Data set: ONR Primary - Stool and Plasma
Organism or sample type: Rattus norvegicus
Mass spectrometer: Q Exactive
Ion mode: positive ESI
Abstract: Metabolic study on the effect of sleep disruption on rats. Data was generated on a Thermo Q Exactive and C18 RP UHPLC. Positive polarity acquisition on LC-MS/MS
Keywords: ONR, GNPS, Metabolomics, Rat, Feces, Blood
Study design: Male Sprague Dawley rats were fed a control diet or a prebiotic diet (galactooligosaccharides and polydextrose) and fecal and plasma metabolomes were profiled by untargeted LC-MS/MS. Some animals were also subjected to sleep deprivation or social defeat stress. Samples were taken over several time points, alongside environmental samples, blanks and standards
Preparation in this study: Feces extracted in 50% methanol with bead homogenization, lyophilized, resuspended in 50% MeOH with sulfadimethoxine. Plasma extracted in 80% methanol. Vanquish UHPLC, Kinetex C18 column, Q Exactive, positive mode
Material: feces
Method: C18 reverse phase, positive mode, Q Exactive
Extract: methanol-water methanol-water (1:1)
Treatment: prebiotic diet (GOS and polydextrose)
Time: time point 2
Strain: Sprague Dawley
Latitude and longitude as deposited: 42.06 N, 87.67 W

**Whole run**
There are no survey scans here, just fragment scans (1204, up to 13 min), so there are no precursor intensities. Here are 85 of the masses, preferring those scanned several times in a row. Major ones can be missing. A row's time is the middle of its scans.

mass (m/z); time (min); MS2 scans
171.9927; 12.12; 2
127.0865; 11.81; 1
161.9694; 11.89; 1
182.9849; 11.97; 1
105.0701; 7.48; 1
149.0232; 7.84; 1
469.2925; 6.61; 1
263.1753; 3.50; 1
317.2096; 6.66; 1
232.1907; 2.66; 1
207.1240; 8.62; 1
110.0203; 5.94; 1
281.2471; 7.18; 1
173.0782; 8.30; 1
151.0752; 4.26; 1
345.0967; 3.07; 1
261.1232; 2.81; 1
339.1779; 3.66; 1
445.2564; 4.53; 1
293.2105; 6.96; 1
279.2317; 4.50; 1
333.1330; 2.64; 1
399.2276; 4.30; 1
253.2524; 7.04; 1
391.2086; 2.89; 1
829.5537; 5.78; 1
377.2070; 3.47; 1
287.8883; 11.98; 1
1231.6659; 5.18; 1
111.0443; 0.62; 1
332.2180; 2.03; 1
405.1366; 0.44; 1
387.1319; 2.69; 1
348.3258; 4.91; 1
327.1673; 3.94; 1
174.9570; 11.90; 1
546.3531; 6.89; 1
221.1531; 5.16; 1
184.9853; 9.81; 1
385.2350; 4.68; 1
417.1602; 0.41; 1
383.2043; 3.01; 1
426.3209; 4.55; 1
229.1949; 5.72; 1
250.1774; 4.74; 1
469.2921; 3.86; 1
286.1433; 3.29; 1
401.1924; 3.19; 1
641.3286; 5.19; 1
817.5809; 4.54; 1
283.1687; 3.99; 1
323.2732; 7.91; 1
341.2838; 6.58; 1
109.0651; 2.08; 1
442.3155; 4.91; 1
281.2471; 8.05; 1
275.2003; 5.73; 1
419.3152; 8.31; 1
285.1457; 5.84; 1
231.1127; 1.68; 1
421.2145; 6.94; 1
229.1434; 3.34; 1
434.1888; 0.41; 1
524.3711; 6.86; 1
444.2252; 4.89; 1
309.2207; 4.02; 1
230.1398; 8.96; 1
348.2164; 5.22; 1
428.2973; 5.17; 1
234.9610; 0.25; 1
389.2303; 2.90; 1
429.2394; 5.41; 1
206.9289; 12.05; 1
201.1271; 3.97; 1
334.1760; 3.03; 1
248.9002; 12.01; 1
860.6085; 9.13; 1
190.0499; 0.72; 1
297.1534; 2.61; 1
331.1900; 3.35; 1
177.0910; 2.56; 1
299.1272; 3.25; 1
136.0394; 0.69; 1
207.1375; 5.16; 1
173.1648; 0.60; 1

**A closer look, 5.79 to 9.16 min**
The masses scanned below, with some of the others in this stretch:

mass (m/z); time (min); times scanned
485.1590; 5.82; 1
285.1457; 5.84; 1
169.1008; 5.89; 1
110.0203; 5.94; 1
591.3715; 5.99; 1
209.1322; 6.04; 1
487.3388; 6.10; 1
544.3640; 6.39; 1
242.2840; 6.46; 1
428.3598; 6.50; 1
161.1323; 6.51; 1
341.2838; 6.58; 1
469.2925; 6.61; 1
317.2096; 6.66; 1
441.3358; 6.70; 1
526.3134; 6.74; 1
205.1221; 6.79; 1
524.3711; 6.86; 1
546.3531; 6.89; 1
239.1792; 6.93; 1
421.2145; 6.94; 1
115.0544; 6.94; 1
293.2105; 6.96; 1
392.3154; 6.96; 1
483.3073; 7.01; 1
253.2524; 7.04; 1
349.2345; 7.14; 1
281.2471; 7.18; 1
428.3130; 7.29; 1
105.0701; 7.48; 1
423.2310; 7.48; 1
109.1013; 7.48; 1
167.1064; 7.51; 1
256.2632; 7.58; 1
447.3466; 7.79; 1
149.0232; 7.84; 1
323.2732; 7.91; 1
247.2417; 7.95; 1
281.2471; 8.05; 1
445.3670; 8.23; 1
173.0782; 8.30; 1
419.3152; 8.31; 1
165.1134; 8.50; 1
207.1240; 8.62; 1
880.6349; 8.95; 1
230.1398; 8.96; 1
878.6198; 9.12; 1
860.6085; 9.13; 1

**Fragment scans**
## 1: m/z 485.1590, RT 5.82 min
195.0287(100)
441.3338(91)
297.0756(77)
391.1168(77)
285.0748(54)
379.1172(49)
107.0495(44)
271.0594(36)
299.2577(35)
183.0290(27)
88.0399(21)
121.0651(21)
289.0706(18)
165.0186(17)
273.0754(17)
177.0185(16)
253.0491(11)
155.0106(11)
Ion C29H25O7+, likely [M+H]+ of C29H24O7; structure open.
Peak assignments: 391.1168 = C23H19O6+ (C6H6O lost); 379.1172 = C22H19O6+; 297.0756 = C17H13O5+; 289.0706 = C15H13O6+; 273.0754 = C15H13O5+; 271.0594 = C15H11O5+; 253.0491 = C15H9O4+; 195.0287 = C9H7O5+; 183.0290 = C8H7O5+; 177.0185 = C9H5O4+; 165.0186 = C8H5O4+; 121.0651 = C8H9O+; 107.0495 = C7H7O+

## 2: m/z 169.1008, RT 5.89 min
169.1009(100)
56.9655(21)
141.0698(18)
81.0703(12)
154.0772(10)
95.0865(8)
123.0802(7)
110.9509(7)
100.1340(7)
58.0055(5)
Tentative composition C13H13+. Possibly formed in the source.

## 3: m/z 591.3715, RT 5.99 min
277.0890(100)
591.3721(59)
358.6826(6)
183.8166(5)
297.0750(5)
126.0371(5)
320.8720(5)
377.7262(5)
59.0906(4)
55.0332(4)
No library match. Tentative formulas, best first: C34H55O6S+ 0.12.

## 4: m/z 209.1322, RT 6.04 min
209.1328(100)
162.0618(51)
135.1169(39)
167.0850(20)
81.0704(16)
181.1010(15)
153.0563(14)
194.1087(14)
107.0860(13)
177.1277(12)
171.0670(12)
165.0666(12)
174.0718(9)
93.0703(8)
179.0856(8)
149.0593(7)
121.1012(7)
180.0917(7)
Tentative composition C16H17+.

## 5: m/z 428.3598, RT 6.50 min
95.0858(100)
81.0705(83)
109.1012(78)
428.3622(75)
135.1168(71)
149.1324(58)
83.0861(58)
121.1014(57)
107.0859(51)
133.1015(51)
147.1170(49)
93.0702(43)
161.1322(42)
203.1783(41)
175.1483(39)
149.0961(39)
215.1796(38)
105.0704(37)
Tentative composition C29H47O2+. The selected precursor is its M+1 isotope peak.

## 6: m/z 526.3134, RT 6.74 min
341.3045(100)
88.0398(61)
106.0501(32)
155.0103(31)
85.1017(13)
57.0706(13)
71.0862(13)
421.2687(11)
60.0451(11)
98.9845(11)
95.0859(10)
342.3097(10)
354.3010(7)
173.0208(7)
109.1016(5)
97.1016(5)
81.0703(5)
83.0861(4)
Tentatively the lipid LPS 18:0 (C24H48NO9P, [M+H]+).
Peak assignments: 354.3010 = C21H40NO3+; 341.3045 = C21H41O3+; 173.0208 = C3H10O6P+; 155.0103 = C3H8O5P+; 109.1016 = C8H13+; 106.0501 = C3H8NO3+; 98.9845 = H4O4P+; 97.1016 = C7H13+; 95.0859 = C7H11+; 88.0398 = C3H6NO2+; 85.1017 = C6H13+; 83.0861 = C6H11+; 81.0703 = C6H9+; 71.0862 = C5H11+; 60.0451 = C2H6NO+; 57.0706 = C4H9+

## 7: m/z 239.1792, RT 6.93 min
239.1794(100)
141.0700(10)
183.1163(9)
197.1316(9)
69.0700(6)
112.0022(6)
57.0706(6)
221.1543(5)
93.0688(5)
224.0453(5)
Tentative composition C18H23+.
Peak assignments: 239.1794 = precursor; 183.1163 = C14H15+ (C4H8 lost); 141.0700 = C11H9+ (C7H14 lost); 69.0700 = C5H9+; 57.0706 = C4H9+

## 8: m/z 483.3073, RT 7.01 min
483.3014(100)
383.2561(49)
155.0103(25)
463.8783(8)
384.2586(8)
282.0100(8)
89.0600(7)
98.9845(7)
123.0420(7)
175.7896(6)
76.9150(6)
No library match. Tentative formulas, best first: C23H48O8P+ 0.49; C28H44NaO5+ 0.10. Low-mass fragments fit 89.0600 C4H9O2+.

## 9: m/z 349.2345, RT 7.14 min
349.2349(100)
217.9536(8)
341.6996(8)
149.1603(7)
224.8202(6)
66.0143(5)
Ion formula C19H34NaO4+; adduct and structure open. Another ion of the same compound would help confirm this.

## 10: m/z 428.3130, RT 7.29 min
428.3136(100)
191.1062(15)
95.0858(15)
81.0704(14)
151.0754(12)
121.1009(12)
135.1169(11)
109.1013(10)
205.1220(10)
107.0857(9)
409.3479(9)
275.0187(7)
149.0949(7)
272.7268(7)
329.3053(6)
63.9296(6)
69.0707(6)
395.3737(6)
Tentative composition C25H43NNaO3+. Another ion of the same compound would help confirm this.
Peak assignments: 428.3136 = precursor; 329.3053 = C20H41O3+ (C5H2NNa lost); 205.1220 = C13H17O2+; 191.1062 = C12H15O2+; 151.0754 = C9H11O2+; 135.1169 = C10H15+; 121.1009 = C9H13+; 109.1013 = C8H13+; 107.0857 = C8H11+; 95.0858 = C7H11+; 81.0704 = C6H9+; 69.0707 = C5H9+

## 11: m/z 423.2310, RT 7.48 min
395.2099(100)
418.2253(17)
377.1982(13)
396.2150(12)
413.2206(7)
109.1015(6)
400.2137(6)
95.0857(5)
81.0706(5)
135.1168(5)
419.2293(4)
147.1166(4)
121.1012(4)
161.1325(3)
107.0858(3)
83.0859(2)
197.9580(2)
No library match. No confident formula. Low-mass fragments fit 109.1015 C8H13+, 95.0857 C7H11+.

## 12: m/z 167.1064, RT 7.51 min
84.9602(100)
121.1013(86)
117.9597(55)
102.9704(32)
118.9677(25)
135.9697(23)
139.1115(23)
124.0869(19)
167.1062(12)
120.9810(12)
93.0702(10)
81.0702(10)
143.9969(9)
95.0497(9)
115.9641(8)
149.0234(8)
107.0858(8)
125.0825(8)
Ion formula C10H15O2+; adduct and structure open. Much of the strong signal is not assigned to this ion.

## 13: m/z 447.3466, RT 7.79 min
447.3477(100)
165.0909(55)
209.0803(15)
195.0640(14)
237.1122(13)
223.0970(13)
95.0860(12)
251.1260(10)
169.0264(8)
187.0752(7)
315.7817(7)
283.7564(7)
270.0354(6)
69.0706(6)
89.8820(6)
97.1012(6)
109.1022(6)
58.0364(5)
Tentative composition C28H47O4+.
Peak assignments: 447.3477 = precursor; 237.1122 = C13H17O4+; 223.0970 = C12H15O4+; 209.0803 = C11H13O4+; 187.0752 = C12H11O2+; 165.0909 = C10H13O2+; 109.1022 = C8H13+; 97.1012 = C7H13+; 95.0860 = C7H11+; 69.0706 = C5H9+
Chance of each structure for C28H46O4 [M+H]+: Cc1c(C)c2c(c(C)c1OCCCC(=O)O)CCC(C)(CCCC(C)CCCC(C)C)O2 (0.13); CCCCCCCCCCCCCC1(C)CCc2c(C)c(OCC(=O)O)c(C)c(C)c2O1 (0.08); CC1=C(C)C(=O)C(CCC(C)CCCC(C)CCCC(C)CCCC(C)C(=O)O)=CC1=O (0.03); none of these (0.76)

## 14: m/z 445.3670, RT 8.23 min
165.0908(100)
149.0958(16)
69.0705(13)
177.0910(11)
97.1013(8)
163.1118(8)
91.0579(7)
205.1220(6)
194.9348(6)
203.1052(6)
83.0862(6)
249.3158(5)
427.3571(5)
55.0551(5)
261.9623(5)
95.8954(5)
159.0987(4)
Ion C29H49O3+, likely [M+H]+ of C29H48O3; structure open. Class: Prenol lipids.
Peak assignments: 427.3571 = C29H47O2+ (H2O lost); 205.1220 = C13H17O2+; 177.0910 = C11H13O2+; 165.0908 = C10H13O2+; 163.1118 = C11H15O+; 149.0958 = C10H13O+; 97.1013 = C7H13+; 83.0862 = C6H11+; 69.0705 = C5H9+; 55.0551 = C4H7+
Chance of each structure for C29H48O3 [M+H]+: Cc1c(C)c2c(c(C)c1O)CC(=O)C(C)(CCCC(C)CCCC(C)CCCC(C)C)O2 (0.13); Cc1c(C)c2c(c(C)c1O)CCC(C)(CCCC(C)CCCC(C)CCCC1(C)CO1)O2 (in silico) (0.03); none of these (0.84)

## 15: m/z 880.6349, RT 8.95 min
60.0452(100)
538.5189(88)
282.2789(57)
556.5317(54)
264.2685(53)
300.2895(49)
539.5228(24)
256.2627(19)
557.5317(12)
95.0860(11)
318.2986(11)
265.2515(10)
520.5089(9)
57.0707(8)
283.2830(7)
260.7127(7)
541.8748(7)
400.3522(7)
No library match. No confident formula. Precursor loses C12H20O10 to 556.5317. Low-mass fragments fit 95.0860 C7H11+.

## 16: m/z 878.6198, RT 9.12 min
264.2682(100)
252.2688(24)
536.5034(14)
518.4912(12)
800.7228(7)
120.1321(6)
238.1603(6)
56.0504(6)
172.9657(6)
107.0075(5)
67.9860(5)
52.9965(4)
Tentatively the lipid Hex2Cer 34:1;O3 (C46H87NO14, [M+H]+).
Peak assignments: 536.5034 = C34H66NO3+; 264.2682 = C18H34N+; 252.2688 = C17H34N+; 56.0504 = C3H6N+

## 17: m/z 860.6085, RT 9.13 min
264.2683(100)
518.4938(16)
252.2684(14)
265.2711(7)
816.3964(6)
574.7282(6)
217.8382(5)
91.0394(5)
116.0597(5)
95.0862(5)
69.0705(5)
Tentatively the lipid Hex2Cer 34:2;O2 (C46H85NO13, [M+H]+).
Peak assignments: 518.4938 = C34H64NO2+; 264.2683 = C18H34N+; 252.2684 = C17H34N+; 95.0862 = C7H11+; 91.0394 = C3H7O3+; 69.0705 = C5H9+

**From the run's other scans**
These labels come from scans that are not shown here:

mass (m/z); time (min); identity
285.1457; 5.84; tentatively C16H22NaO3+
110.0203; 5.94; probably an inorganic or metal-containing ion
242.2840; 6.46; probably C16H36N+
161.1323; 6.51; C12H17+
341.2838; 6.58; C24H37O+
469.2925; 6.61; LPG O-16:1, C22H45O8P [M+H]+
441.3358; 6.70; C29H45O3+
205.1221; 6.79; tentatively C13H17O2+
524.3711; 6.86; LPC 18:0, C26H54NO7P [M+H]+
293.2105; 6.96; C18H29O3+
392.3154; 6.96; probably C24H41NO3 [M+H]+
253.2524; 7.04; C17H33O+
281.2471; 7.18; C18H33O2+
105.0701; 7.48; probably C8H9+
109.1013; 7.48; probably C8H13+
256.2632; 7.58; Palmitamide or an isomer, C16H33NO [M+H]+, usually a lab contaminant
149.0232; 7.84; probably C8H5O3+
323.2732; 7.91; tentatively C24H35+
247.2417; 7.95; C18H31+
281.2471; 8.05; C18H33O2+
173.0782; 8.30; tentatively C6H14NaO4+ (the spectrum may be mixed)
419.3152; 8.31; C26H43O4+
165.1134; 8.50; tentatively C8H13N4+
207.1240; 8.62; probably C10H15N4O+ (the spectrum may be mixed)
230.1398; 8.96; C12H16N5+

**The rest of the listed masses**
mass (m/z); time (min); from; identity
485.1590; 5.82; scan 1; probably C29H24O7 [M+H]+
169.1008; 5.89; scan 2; tentatively C13H13+
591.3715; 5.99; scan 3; unknown
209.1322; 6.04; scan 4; tentatively C16H17+
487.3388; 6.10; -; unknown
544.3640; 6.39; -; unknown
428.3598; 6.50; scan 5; perhaps an isotope peak of C29H47O2+
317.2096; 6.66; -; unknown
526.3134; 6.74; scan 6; tentatively LPS 18:0, C24H48NO9P [M+H]+
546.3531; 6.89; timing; probably [M+Na]+ of the molecule that gives 524.3711 (LPC 18:0)
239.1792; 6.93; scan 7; tentatively C18H23+
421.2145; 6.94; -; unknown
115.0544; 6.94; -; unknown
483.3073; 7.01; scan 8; unknown
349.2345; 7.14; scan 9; probably C19H34NaO4+
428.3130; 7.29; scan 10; tentatively C25H43NNaO3+
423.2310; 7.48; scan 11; unknown
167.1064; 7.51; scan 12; probably C10H15O2+ (the spectrum may be mixed)
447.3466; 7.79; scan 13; tentatively C28H47O4+
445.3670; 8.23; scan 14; probably C29H48O3 [M+H]+
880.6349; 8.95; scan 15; unknown
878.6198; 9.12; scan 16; tentatively Hex2Cer 34:1;O3, C46H87NO14 [M+H]+
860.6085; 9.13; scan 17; tentatively Hex2Cer 34:2;O2, C46H85NO13 [M+H]+

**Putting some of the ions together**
- At 6.86 min, 2 masses probably come from one molecule, LPC 18:0 (C26H54NO7P): 524.3711 [M+H]+ and 546.3531 [M+Na]+.